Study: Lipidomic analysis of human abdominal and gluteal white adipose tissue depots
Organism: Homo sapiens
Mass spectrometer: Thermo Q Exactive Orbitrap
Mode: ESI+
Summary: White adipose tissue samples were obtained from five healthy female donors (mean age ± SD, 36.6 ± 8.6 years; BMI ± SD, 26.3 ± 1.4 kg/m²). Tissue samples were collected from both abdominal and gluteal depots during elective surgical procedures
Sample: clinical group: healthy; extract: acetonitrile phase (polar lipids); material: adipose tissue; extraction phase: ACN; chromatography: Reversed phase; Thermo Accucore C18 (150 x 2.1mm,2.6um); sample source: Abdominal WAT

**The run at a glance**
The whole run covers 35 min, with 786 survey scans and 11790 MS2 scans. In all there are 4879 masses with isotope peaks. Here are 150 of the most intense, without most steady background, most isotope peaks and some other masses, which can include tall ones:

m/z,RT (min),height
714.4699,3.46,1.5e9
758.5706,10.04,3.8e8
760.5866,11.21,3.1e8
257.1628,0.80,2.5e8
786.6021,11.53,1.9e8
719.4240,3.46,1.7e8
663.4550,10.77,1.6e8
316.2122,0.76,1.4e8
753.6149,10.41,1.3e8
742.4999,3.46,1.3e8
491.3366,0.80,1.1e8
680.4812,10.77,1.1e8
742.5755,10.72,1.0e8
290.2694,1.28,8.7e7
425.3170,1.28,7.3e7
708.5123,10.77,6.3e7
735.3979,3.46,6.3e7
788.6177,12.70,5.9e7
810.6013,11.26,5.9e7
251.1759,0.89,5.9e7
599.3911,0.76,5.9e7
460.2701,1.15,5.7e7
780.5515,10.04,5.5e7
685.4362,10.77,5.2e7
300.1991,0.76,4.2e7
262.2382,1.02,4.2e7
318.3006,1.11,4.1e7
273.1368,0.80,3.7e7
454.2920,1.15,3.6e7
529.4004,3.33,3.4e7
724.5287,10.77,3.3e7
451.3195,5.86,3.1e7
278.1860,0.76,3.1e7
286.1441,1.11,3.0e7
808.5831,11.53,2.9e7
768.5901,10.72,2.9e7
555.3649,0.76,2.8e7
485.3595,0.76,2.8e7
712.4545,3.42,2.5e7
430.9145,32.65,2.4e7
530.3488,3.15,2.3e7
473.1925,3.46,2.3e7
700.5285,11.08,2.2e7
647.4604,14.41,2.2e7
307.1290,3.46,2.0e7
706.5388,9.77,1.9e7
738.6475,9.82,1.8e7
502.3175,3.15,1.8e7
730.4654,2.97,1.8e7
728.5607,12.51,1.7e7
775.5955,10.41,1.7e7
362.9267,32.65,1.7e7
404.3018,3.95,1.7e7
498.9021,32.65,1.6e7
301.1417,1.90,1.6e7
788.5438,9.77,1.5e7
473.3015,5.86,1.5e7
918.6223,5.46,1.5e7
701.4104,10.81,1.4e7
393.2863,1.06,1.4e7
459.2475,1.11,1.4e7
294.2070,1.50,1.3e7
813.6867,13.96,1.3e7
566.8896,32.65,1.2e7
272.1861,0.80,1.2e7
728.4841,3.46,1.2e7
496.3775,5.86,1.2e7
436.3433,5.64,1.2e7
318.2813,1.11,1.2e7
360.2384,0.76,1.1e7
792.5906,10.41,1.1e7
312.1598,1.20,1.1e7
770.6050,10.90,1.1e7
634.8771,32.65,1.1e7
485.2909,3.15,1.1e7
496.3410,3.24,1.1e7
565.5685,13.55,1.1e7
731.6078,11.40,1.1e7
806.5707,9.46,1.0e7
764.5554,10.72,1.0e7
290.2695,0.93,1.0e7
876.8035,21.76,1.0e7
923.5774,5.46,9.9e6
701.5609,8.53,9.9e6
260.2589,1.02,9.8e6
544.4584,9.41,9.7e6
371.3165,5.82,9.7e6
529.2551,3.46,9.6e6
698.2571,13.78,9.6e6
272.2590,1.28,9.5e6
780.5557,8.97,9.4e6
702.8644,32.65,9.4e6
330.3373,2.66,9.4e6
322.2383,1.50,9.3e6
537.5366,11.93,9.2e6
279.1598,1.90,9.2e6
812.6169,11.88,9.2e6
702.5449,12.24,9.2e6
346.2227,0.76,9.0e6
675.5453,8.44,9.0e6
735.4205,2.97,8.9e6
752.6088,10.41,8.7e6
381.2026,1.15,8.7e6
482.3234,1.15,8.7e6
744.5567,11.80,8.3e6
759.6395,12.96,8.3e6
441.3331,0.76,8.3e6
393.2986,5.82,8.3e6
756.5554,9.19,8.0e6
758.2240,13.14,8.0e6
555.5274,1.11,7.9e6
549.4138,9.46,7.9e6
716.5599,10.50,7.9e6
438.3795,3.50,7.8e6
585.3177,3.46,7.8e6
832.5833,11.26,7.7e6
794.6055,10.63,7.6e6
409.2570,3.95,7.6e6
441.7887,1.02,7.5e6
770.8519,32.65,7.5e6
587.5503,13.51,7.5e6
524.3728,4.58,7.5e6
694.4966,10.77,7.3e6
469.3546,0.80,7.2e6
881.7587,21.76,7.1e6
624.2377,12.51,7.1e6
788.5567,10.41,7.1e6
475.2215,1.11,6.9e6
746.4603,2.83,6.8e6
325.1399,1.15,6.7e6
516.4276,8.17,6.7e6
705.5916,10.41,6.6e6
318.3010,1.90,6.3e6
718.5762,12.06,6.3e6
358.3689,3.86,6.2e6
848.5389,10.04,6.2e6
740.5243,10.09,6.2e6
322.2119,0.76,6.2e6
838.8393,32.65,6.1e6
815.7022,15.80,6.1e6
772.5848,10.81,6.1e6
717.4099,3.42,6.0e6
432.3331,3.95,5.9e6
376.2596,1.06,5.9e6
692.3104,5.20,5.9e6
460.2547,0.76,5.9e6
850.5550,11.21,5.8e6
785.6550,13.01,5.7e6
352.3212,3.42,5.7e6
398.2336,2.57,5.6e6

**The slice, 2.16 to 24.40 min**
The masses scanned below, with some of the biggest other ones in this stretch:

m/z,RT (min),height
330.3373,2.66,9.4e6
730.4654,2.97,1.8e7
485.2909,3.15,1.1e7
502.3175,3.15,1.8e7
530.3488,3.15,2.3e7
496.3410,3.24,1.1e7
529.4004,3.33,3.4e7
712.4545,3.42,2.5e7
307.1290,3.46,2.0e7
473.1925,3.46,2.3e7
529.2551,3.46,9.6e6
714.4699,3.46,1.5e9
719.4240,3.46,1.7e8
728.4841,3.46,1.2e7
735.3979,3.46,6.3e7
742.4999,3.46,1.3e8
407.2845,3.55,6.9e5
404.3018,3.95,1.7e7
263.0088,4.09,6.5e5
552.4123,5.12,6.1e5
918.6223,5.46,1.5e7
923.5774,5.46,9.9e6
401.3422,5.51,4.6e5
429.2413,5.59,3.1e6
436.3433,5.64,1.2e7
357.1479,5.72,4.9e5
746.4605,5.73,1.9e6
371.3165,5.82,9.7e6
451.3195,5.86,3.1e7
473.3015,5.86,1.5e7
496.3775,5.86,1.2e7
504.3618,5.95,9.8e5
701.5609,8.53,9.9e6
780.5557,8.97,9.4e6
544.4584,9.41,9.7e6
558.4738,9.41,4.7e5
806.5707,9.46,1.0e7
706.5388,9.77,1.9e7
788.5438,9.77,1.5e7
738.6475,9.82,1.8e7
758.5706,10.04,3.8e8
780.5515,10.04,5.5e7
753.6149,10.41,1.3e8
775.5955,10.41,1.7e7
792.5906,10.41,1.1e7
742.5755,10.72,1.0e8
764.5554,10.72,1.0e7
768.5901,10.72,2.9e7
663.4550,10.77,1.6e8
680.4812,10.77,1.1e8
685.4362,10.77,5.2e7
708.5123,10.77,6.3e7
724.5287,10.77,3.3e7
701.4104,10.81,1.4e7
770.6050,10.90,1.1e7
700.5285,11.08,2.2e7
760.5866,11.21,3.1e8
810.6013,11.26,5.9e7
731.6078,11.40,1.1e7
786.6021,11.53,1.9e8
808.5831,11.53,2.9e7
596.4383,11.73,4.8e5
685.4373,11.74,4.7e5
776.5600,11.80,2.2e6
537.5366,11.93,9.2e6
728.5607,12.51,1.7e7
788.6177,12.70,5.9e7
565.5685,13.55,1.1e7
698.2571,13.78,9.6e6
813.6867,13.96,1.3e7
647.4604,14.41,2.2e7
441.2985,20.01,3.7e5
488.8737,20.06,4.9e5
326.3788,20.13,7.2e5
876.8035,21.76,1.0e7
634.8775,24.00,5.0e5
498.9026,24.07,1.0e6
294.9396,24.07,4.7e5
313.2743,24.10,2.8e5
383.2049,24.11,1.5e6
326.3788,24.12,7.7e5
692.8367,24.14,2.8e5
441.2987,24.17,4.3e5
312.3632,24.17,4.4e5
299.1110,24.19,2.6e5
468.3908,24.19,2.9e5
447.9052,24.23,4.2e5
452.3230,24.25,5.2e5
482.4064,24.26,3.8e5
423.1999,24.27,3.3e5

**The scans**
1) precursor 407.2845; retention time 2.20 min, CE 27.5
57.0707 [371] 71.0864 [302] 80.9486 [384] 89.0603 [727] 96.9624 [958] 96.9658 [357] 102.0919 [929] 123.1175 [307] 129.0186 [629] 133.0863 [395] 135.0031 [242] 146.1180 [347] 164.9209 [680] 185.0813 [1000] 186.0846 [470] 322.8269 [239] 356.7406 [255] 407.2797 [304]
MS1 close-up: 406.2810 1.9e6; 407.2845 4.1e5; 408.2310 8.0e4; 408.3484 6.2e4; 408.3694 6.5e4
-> Composition C20H40NO7+; not identified further. The selected precursor is its M+1 isotope peak. (p = 0.97)

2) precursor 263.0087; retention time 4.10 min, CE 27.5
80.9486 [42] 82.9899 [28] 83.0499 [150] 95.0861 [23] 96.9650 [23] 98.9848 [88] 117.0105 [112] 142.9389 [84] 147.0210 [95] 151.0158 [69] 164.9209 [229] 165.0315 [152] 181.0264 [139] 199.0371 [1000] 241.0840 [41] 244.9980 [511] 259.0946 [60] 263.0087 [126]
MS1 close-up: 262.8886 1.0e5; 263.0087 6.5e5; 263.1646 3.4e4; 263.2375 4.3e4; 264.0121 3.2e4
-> Formula only (level 4): ion C5H13O8P2+; adduct uncertain.
Peak formulas, by exact mass: 83.0499 C5H7O+; 98.9848 H4O4P+ (C5H9O4P lost); 151.0158 C4H8O4P+ (CH5O4P lost); 165.0315 C5H10O4P+ (H3PO4 lost); 181.0264 C5H10O5P+ (H3O3P lost); 244.9980 C5H11O7P2+ (H2O lost); 263.0087 C5H13O8P2+ (precursor)

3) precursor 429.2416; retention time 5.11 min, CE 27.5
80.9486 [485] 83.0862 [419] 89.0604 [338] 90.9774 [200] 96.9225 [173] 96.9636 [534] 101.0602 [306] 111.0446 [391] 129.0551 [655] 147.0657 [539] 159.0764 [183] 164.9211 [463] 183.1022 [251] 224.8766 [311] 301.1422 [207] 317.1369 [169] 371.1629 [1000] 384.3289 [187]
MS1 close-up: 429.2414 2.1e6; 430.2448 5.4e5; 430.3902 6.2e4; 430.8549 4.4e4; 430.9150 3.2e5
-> Best ion formula, uncertain: C24H38KO4+. A better scan would help confirm this.

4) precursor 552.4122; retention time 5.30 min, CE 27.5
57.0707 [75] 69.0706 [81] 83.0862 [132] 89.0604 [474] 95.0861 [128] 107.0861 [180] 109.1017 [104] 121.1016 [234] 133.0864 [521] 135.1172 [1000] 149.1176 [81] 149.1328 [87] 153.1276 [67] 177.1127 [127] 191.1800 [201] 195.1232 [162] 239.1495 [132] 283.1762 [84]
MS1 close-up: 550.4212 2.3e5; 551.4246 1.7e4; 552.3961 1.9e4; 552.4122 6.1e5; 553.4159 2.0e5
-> Best ion formula, uncertain: C28H58NO9+. (p = 0.64).
Peak formulas, by exact mass: 57.0707 C4H9+; 69.0706 C5H9+; 83.0862 C6H11+; 89.0604 C4H9O2+; 95.0861 C7H11+; 107.0861 C8H11+; 109.1017 C8H13+; 121.1016 C9H13+; 133.0864 C6H13O3+; 135.1172 C10H15+; 149.1176 C7H17O3+; 149.1328 C11H17+; 153.1276 C10H17O+; 177.1127 C8H17O4+; 191.1800 C14H23+; 195.1232 C8H19O5+; 239.1495 C10H23O6+; 283.1762 C12H27O7+

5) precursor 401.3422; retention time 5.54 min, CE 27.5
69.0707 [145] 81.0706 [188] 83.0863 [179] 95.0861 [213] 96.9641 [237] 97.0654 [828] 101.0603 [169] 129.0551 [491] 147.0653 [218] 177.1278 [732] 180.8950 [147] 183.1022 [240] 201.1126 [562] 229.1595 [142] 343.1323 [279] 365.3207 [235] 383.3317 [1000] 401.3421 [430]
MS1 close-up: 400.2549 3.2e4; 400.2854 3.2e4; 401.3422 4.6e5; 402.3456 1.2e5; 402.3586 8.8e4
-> C27H45O2+; most likely C27H44O2 as [M+H]+. No structure assigned. (p = 0.95).
Ranked candidates for C27H44O2 [M+H]+: 7-alpha-hydroxy-4-cholesten-3-one, CC(C)CCCC(C)C1CCC2C3C(O)CC4=CC(=O)CCC4(C)C3CCC12C, p=0.18; CC(C)CCCC(C)C1CCC2C3C(O)CC4=CCC(=O)CC4(C)C3CCC12C, p=0.10; CC(C)CCCC(C)C1CC(O)C2C3CC=C4CC(=O)CCC4(C)C3CCC12C, p=0.08; CC(C)CCCC(C)C1CCC2C3CC(O)C4=CC(O)=CCC4(C)C3CCC12C, p=0.06; something else, p=0.58
Peak formulas, by exact mass: 69.0707 C5H9+; 81.0706 C6H9+; 83.0863 C6H11+; 95.0861 C7H11+; 97.0654 C6H9O+; 101.0603 C5H9O2+; 177.1278 C12H17O+; 229.1595 C16H21O+ (C11H24O lost); 365.3207 C27H41+ (2 H2O lost); 383.3317 C27H43O+ (H2O lost); 401.3421 C27H45O2+ (precursor)

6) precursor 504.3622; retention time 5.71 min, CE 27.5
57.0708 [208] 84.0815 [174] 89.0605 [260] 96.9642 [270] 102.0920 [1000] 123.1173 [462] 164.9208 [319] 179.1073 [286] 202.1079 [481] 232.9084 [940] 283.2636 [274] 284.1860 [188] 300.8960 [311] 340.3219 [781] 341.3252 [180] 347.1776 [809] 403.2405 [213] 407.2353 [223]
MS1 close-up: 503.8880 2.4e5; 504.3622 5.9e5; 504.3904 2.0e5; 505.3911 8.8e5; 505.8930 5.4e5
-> By mass alone: 123.1173 C9H15+, 102.0920 C5H12NO+, 89.0605 C4H9O2+, 84.0815 C5H10N+. Commonly read as 89.0605 (polyethylene glycol unit), 84.0815 (lysine or pipecolate immonium), though other structures fit. The spectrum may be mixed.

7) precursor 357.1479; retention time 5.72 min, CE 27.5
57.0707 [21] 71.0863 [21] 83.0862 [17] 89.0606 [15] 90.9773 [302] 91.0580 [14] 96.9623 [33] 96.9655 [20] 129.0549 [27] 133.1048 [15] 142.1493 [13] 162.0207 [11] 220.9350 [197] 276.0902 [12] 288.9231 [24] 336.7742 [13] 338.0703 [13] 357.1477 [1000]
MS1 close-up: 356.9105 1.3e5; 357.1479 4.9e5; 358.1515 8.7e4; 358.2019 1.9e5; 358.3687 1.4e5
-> Composition C24H21O3+; not identified further. May be an in-source fragment.

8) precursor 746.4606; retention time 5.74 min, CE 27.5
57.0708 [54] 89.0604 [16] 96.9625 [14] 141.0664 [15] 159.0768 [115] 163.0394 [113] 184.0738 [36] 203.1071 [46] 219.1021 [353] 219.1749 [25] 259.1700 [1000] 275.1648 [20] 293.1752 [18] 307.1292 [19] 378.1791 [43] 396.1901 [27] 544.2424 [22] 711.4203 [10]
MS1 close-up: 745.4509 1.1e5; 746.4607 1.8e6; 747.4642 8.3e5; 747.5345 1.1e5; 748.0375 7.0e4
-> By mass alone: 159.0768 C6H11N2O3+. Formula candidates: C40H64N3O10+ 0.24.

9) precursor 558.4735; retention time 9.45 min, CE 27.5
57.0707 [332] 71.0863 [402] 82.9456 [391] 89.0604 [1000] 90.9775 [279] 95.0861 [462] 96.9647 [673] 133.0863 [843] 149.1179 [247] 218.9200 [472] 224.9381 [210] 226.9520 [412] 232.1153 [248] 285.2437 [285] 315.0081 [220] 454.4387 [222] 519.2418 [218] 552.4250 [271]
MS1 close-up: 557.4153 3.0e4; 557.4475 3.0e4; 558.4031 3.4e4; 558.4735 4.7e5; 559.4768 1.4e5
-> Best ion formula, uncertain: C32H64NO6+. (p = 0.55).
Peak formulas, by exact mass: 57.0707 C4H9+; 71.0863 C5H11+; 95.0861 C7H11+; 149.1179 C7H17O3+; 285.2437 C17H33O3+

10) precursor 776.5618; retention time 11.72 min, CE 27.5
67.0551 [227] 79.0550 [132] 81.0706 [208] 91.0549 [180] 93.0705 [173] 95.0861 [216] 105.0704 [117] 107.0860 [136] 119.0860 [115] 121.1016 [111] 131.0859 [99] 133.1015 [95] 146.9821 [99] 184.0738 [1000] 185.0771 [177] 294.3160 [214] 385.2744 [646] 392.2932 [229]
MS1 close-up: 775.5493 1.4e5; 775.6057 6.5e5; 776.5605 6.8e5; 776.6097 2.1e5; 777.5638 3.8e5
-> Best ion formula, uncertain: C45H79NO7P+. (p = 0.85).
Peak formulas, by exact mass: 67.0551 C5H7+; 79.0550 C6H7+; 81.0706 C6H9+; 91.0549 C7H7+; 93.0705 C7H9+; 95.0861 C7H11+; 105.0704 C8H9+; 107.0860 C8H11+; 119.0860 C9H11+; 121.1016 C9H13+; 131.0859 C10H11+; 133.1015 C10H13+; 184.0738 C5H15NO4P+; 294.3160 C20H40N+; 385.2744 C25H37O3+; 392.2932 C20H43NO4P+

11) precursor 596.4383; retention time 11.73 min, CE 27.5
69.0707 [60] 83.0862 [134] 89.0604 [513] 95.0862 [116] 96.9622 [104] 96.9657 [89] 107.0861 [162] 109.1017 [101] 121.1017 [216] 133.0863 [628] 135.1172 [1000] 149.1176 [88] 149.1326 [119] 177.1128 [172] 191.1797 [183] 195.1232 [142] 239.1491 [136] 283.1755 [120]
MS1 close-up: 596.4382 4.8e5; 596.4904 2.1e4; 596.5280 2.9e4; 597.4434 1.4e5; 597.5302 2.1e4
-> Best ion formula, uncertain: C30H62NO10+. (p = 0.52).
Peak formulas, by exact mass: 69.0707 C5H9+; 83.0862 C6H11+; 89.0604 C4H9O2+; 95.0862 C7H11+; 107.0861 C8H11+; 109.1017 C8H13+; 121.1017 C9H13+; 133.0863 C6H13O3+; 135.1172 C10H15+; 149.1176 C7H17O3+; 149.1326 C11H17+; 177.1128 C8H17O4+; 191.1797 C14H23+; 195.1232 C8H19O5+; 239.1491 C10H23O6+; 283.1755 C12H27O7+

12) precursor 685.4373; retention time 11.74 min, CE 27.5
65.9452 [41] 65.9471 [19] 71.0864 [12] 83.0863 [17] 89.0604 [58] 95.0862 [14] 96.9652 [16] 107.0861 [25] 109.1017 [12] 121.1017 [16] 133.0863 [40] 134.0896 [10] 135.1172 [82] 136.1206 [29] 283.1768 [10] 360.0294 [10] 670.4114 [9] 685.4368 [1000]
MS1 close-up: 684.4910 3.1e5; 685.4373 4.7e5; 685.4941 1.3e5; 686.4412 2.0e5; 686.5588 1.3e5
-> Composition C42H63NaO4P+; not identified further. This ion alone may not settle the call.

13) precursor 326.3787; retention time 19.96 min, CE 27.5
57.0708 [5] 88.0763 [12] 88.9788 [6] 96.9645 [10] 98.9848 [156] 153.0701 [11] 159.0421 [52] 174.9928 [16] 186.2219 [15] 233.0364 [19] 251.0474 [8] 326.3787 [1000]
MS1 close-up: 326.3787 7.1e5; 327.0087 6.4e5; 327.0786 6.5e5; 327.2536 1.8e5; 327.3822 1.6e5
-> Best ion formula, uncertain: C22H48N+.

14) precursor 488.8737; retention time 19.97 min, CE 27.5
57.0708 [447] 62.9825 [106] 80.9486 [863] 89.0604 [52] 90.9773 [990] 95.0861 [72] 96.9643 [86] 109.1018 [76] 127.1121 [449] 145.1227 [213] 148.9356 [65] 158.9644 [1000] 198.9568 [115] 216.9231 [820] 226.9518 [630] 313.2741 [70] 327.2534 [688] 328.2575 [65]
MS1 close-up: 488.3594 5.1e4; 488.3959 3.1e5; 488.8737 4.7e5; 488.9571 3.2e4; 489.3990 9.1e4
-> Reads as inorganic or metal-containing ion. (p = 0.80)

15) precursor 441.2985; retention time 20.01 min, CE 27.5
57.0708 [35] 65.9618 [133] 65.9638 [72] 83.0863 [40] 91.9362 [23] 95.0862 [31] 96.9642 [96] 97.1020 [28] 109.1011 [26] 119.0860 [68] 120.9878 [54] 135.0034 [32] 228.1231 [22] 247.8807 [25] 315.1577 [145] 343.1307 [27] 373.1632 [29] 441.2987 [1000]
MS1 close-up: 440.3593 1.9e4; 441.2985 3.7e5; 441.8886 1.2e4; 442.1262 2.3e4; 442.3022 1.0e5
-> Likely Diisononyl phthalate, CC(C)CCCCCCOC(=O)c1ccccc1C(=O)OCCCCCCC(C)C or a close isomer (C26H42O4, [M+Na]+).

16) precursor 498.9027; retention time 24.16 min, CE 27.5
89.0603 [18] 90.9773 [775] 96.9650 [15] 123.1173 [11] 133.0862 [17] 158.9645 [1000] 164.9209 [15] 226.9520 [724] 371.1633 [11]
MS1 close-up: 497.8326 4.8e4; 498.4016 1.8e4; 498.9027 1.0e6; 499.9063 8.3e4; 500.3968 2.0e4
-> Reads as salt cluster ion. (p = 0.96)

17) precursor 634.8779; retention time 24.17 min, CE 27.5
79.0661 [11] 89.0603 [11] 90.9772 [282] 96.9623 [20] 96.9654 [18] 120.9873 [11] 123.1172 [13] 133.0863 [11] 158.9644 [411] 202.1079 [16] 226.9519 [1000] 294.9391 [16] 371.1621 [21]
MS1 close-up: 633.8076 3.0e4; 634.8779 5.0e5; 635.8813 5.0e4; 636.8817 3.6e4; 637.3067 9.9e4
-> Reads as salt cluster ion. (p = 0.80)

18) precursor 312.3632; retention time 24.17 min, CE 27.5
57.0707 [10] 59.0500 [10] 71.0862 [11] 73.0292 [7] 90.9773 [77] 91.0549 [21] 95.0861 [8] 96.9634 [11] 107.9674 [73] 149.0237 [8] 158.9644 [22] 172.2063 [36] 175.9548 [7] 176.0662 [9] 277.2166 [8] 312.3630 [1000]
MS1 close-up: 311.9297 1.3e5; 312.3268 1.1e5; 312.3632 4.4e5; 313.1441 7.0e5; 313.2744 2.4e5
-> By mass alone: 172.2063 C11H26N+, 95.0861 C7H11+, 91.0549 C7H7+, 71.0862 C5H11+. Commonly read as 91.0549 (benzyl or tropylium), though other structures fit.

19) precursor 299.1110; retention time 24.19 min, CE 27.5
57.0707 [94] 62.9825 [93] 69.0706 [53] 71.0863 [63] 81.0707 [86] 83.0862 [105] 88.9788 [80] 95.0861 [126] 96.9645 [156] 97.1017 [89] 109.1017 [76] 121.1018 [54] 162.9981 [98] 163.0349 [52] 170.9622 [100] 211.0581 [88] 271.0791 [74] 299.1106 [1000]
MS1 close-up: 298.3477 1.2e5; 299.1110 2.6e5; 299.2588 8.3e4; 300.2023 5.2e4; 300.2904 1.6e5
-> Best ion formula, uncertain: C12H20NaO7+. A better scan would help confirm this. (p = 0.73).
Peak formulas, by exact mass: 57.0707 C4H9+; 69.0706 C5H9+; 71.0863 C5H11+; 81.0707 C6H9+; 83.0862 C6H11+; 95.0861 C7H11+; 97.1017 C7H13+; 109.1017 C8H13+ (C4H7NaO7 lost); 121.1018 C9H13+ (C3H7NaO7 lost); 211.0581 C8H12NaO5+ (C4H8O2 lost); 271.0791 C10H16NaO7+ (C2H4 lost); 299.1106 C12H20NaO7+ (precursor)

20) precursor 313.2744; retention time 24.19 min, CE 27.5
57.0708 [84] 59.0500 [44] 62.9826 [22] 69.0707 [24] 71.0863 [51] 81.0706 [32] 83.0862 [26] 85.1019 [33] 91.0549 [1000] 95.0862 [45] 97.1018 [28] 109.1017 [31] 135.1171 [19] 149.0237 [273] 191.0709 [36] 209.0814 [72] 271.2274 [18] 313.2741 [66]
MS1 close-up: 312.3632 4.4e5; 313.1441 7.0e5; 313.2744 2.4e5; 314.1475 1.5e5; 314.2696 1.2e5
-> Tentatively the lipid MG 16:0 (C19H38O4, [M+H-H2O]+). (p = 0.56) The spectrum may be mixed.
Peak formulas, by exact mass: 57.0708 C4H9+; 59.0500 C3H7O+; 71.0863 C5H11+; 91.0549 C7H7+; 95.0862 C7H11+; 313.2741 C19H37O3+ (precursor)

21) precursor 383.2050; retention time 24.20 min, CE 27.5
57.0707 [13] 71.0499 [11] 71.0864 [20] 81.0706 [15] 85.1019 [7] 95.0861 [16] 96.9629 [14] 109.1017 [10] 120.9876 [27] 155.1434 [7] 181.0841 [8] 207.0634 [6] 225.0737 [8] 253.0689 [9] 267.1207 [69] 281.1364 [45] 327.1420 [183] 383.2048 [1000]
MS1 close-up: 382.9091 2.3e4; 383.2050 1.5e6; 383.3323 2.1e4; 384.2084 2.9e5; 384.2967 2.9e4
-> [M+Na]+ of C18H32O7, probably Tributyl citrate, CCCCOC(=O)CC(O)(CC(=O)OCCCC)C(=O)OCCCC. (p = 0.87).
Ranked candidates for C18H32O7 [M+Na]+: Tributyl citrate, CCCCOC(=O)CC(O)(CC(=O)OCCCC)C(=O)OCCCC, p=0.87; tris(2-methylpropyl) 2-hydroxypropane-1,2,3-tricarboxylate, CC(C)COC(=O)CC(O)(CC(=O)OCC(C)C)C(=O)OCC(C)C, p=0.06; something else, p=0.07
Peak formulas, by exact mass: 57.0707 C4H9+ (*CCCC); 71.0499 C4H7O+; 71.0864 C5H11+; 81.0706 C6H9+; 95.0861 C7H11+; 109.1017 C8H13+; 181.0841 C8H14NaO3+; 225.0737 C9H14NaO5+ (C9H18O2 lost); 253.0689 C10H14NaO6+ (C8H18O lost); 267.1207 C12H20NaO5+ (C6H12O2 lost); 281.1364 C13H22NaO5+ (C5H10O2 lost); 327.1420 C14H24NaO7+ (C4H8 lost); 383.2048 C18H32NaO7+ (precursor)

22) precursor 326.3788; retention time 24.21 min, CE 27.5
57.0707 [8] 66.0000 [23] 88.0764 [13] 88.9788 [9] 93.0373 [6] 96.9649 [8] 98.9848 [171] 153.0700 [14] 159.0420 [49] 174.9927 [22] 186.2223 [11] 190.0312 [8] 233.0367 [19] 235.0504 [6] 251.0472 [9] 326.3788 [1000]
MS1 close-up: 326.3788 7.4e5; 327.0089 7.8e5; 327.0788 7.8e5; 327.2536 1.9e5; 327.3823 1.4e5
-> Best ion formula, uncertain: C22H48N+.

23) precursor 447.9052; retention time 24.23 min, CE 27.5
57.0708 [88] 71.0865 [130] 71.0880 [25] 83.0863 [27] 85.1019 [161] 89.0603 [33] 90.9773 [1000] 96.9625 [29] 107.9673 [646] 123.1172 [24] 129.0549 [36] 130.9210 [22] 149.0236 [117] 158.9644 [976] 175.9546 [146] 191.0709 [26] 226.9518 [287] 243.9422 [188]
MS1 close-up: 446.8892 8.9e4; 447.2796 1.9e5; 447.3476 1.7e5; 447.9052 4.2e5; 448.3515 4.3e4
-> Reads as inorganic or metal-containing ion. (p = 0.80)

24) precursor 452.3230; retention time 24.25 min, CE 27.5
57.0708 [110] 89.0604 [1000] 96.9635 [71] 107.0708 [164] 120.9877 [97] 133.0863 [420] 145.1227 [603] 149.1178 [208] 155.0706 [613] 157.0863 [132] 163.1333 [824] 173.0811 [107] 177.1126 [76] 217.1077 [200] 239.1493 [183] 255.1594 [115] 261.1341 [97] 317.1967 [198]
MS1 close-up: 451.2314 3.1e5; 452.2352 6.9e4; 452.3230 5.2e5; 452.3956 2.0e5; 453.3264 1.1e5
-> [M+NH4]+ of C22H42O8, probably Bis[2-(2-butoxyethoxy)ethyl] hexandioate, CCCCOCCOCCOC(=O)CCCCC(=O)OCCOCCOCCCC. (p = 0.72).
Ranked candidates for C22H42O8 [M+NH4]+: Bis[2-(2-butoxyethoxy)ethyl] hexandioate, CCCCOCCOCCOC(=O)CCCCC(=O)OCCOCCOCCCC, p=0.72; something else, p=0.28
Peak formulas, by exact mass: 57.0708 C4H9+ (*CCCC); 89.0604 C4H9O2+; 107.0708 C4H11O3+; 133.0863 C6H13O3+; 145.1227 C8H17O2+ (*CCOCCOCCCC); 149.1178 C7H17O3+; 155.0706 C8H11O3+; 157.0863 C8H13O3+; 163.1333 C8H19O3+ (*OCCOCCOCCCC); 173.0811 C8H13O4+; 177.1126 C8H17O4+; 217.1077 C10H17O5+; 239.1493 C10H23O6+

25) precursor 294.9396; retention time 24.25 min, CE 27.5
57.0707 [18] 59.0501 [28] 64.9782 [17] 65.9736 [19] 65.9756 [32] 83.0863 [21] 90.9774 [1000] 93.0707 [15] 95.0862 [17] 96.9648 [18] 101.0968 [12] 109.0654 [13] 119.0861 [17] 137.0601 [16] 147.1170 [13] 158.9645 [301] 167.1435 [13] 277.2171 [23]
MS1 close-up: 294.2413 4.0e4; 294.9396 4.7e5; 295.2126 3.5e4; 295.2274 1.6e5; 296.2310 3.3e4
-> Reads as salt cluster ion. (p = 0.96)

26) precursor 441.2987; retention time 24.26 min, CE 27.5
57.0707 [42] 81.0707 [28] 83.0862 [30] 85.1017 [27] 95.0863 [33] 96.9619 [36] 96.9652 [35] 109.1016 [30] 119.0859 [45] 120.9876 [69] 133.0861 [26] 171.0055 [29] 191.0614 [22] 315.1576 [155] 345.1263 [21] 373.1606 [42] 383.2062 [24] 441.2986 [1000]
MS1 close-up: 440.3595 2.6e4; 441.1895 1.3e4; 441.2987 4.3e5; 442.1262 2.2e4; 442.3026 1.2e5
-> [M+Na]+ of C26H42O4; a weak lead is Diisononyl phthalate, CC(C)CCCCCCOC(=O)c1ccccc1C(=O)OCCCCCCC(C)C or something close to it. (p = 0.60).
Peak formulas, by exact mass: 57.0707 C4H9+; 81.0707 C6H9+; 83.0862 C6H11+; 85.1017 C6H13+; 95.0863 C7H11+; 109.1016 C8H13+; 119.0859 C9H11+; 315.1576 C17H24NaO4+ (C9H18 lost); 441.2986 C26H42NaO4+ (precursor)

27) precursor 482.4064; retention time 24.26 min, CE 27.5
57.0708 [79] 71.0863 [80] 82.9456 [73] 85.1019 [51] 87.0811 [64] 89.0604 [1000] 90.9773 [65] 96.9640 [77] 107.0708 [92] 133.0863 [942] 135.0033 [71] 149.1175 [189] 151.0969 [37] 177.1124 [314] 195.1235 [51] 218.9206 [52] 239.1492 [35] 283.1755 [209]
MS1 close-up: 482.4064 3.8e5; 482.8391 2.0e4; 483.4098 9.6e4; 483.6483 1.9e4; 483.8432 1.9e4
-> C25H56NO7+; most likely C25H52O7 as [M+NH4]+. No structure assigned. (p = 0.88).
Ranked candidates for C25H52O7 [M+NH4]+: CCCCCCCCCCCCCOCCOCCOCCOCCOCCOCCO, p=0.24; CCCCCCCCCCCC(C)OCCOCCOCCOCCOCCOCCO (in silico), p=0.08; something else, p=0.68
Peak formulas, by exact mass: 57.0708 C4H9+; 71.0863 C5H11+; 85.1019 C6H13+; 87.0811 C5H11O+; 107.0708 C4H11O3+; 149.1175 C7H17O3+; 195.1235 C8H19O5+; 283.1755 C12H27O7+ (C13H29N lost)

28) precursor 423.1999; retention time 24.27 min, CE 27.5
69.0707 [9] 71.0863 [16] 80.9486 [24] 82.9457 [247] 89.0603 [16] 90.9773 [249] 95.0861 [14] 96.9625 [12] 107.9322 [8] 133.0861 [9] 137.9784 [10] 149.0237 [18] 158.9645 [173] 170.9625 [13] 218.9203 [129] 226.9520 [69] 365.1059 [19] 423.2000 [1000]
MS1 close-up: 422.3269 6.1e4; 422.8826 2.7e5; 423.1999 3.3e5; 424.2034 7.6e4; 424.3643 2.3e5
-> Composition C20H32NaO8+; not identified further. This ion alone may not settle the call.

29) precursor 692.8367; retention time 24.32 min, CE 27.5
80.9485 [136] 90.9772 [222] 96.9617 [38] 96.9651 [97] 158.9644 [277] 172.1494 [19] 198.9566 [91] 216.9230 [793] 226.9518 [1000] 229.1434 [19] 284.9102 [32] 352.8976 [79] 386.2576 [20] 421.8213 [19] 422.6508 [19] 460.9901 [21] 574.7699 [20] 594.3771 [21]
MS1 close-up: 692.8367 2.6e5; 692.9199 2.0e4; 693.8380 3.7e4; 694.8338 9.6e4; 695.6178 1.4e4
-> Reads as inorganic or metal-containing ion. (p = 0.80)

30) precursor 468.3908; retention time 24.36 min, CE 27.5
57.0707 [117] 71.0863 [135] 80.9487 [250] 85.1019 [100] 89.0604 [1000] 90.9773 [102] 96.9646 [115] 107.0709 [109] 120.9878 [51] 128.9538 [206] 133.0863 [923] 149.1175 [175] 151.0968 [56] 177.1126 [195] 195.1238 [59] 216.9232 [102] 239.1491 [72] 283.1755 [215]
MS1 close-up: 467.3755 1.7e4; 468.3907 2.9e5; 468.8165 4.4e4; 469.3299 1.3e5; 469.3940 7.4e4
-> C24H54NO7+; most likely C24H50O7 as [M+NH4]+. No structure assigned. (p = 0.78). Class: Organooxygen compounds.
Ranked candidates for C24H50O7 [M+NH4]+: Hexaethylene glycol monododecyl ether, CCCCCCCCCCCCOCCOCCOCCOCCOCCOCCO, p=0.36; something else, p=0.64
Peak formulas, by exact mass: 57.0707 C4H9+; 71.0863 C5H11+; 85.1019 C6H13+; 107.0709 C4H11O3+; 149.1175 C7H17O3+; 151.0968 C6H15O4+; 195.1238 C8H19O5+; 239.1491 C10H23O6+; 283.1755 C12H27O7+ (C12H27N lost)

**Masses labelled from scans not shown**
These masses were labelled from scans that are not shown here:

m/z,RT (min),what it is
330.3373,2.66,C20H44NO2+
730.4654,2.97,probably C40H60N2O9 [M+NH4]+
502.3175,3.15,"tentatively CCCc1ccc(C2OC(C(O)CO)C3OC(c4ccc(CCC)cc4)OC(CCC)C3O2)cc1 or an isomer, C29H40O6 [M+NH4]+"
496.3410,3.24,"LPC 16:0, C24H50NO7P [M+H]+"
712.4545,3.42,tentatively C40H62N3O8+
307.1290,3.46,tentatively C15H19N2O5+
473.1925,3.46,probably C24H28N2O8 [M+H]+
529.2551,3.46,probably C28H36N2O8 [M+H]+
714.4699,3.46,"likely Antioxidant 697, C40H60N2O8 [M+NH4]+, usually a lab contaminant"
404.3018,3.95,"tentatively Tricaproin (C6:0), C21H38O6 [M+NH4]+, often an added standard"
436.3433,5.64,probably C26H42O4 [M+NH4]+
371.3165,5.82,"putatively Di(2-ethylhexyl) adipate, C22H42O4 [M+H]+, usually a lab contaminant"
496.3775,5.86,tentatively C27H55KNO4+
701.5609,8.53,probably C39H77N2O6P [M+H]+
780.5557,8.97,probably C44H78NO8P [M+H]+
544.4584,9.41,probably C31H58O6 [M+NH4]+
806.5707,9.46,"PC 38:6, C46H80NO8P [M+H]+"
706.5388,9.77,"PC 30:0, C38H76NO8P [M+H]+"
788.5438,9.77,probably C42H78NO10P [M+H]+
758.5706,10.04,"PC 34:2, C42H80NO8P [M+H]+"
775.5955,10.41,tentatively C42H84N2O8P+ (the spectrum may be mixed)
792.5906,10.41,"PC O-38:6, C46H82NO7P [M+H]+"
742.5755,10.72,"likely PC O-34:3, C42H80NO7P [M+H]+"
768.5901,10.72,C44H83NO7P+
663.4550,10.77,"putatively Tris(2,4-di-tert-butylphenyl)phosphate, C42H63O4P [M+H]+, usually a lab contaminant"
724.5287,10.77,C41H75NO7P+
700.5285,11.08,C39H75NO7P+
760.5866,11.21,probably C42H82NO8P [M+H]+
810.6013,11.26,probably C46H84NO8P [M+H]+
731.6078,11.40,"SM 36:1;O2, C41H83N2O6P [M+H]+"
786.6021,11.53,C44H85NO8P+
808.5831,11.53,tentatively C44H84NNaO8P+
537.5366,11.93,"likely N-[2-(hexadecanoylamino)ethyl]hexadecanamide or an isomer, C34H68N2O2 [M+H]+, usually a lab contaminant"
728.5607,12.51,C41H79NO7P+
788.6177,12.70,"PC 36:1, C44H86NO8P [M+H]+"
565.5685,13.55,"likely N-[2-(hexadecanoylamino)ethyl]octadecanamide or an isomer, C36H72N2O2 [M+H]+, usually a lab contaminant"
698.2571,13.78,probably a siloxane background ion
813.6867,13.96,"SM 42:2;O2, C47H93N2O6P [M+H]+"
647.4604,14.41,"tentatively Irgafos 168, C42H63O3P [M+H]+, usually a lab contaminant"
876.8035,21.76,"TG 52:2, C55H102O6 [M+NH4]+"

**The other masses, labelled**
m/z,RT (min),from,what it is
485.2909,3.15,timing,probably [M+H]+ of the molecule that gives 502.3175 (C29H40O6)
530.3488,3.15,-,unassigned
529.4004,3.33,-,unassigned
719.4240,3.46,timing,"probably [M+Na]+ of the molecule that gives 714.4699 (likely Antioxidant 697), usually a lab contaminant"
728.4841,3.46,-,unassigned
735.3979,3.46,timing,"probably [M+K]+ of the molecule that gives 714.4699 (likely Antioxidant 697), usually a lab contaminant"
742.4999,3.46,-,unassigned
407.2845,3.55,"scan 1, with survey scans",probably an isotope peak of 406.2810
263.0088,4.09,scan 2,C5H13O8P2+
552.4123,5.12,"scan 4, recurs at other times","tentatively C28H58NO9+ (perhaps background, or a peak's tail)"
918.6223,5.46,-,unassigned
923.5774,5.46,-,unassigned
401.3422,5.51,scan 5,probably C27H44O2 [M+H]+
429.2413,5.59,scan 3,tentatively C24H38KO4+
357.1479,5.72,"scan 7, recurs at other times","probably C24H21O3+ (perhaps background, or a peak's tail)"
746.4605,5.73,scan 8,unassigned
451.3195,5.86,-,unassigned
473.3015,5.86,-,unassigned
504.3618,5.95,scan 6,unassigned
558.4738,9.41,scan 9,tentatively C32H64NO6+
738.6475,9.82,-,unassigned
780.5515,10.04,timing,probably [M+Na]+ of the molecule that gives 758.5706 (PC 34:2)
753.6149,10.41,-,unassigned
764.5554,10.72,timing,probably [M+Na]+ of the molecule that gives 742.5755 (likely PC O-34:3)
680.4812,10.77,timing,"probably [M+NH4]+ of the molecule that gives 663.4550 (putatively Tris(2,4-di-tert-butylphenyl)phosphate), usually a lab contaminant"
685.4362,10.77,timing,"probably [M+Na]+ of the molecule that gives 663.4550 (putatively Tris(2,4-di-tert-butylphenyl)phosphate), usually a lab contaminant"
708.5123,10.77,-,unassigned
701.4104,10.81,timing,"probably [M+K]+ of the molecule that gives 663.4550 (putatively Tris(2,4-di-tert-butylphenyl)phosphate), usually a lab contaminant"
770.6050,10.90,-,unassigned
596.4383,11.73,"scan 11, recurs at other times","tentatively C30H62NO10+ (perhaps background, or a peak's tail)"
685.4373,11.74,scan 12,probably C42H63NaO4P+
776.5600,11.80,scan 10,tentatively C45H79NO7P+
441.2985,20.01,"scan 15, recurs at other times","likely Diisononyl phthalate or an isomer, C26H42O4 [M+Na]+, usually a lab contaminant (perhaps background, or a peak's tail)"
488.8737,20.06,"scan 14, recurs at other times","probably an inorganic or metal-containing ion (perhaps background, or a peak's tail)"
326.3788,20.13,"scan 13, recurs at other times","tentatively C22H48N+ (perhaps background, or a peak's tail)"
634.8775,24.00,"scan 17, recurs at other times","probably a salt cluster ion (perhaps background, or a peak's tail)"
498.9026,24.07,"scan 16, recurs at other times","probably a salt cluster ion (perhaps background, or a peak's tail)"
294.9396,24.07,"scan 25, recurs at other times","probably a salt cluster ion (perhaps background, or a peak's tail)"
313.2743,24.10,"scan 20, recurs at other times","tentatively MG 16:0, C19H38O4 [M+H-H2O]+ (the spectrum may be mixed) (perhaps background, or a peak's tail)"
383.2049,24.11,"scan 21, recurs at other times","likely Tributyl citrate, C18H32O7 [M+Na]+, usually a lab contaminant (perhaps background, or a peak's tail)"
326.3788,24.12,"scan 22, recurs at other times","tentatively C22H48N+ (perhaps background, or a peak's tail)"
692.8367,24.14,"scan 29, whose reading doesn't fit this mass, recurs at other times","unassigned (perhaps background, or a peak's tail)"
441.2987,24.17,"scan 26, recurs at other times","tentatively Diisononyl phthalate or an isomer, C26H42O4 [M+Na]+, usually a lab contaminant (perhaps background, or a peak's tail)"
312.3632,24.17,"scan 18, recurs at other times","unassigned (perhaps background, or a peak's tail)"
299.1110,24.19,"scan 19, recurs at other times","tentatively C12H20NaO7+ (perhaps background, or a peak's tail)"
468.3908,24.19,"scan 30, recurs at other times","probably C24H50O7 [M+NH4]+ (perhaps background, or a peak's tail)"
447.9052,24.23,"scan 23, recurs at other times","probably an inorganic or metal-containing ion (perhaps background, or a peak's tail)"
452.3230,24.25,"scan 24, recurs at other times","likely Bis[2-(2-butoxyethoxy)ethyl] hexandioate, C22H42O8 [M+NH4]+, usually a lab contaminant (perhaps background, or a peak's tail)"
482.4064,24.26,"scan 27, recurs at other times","probably C25H52O7 [M+NH4]+ (perhaps background, or a peak's tail)"
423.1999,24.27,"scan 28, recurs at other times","probably C20H32NaO8+ (perhaps background, or a peak's tail)"

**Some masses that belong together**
- At 3.15 min, 2 masses probably come from one molecule, tentatively CCCc1ccc(C2OC(C(O)CO)C3OC(c4ccc(CCC)cc4)OC(CCC)C3O2)cc1 or an isomer (C29H40O6): 502.3175 [M+NH4]+ and 485.2909 [M+H]+.
- At 3.46 min, 3 masses probably come from one molecule, likely Antioxidant 697 (C40H60N2O8), usually a lab contaminant: 714.4699 [M+NH4]+, 719.4240 [M+Na]+ and 735.3979 [M+K]+.
- At 10.04 min, 2 masses probably come from one molecule, PC 34:2 (C42H80NO8P): 758.5706 [M+H]+ and 780.5515 [M+Na]+.
- At 10.72 min, 2 masses probably come from one molecule, likely PC O-34:3 (C42H80NO7P): 742.5755 [M+H]+ and 764.5554 [M+Na]+.
- At 10.77 min, 4 masses probably come from one molecule, putatively Tris(2,4-di-tert-butylphenyl)phosphate (C42H63O4P), usually a lab contaminant: 663.4550 [M+H]+, 685.4362 [M+Na]+, 680.4812 [M+NH4]+ and 701.4104 [M+K]+.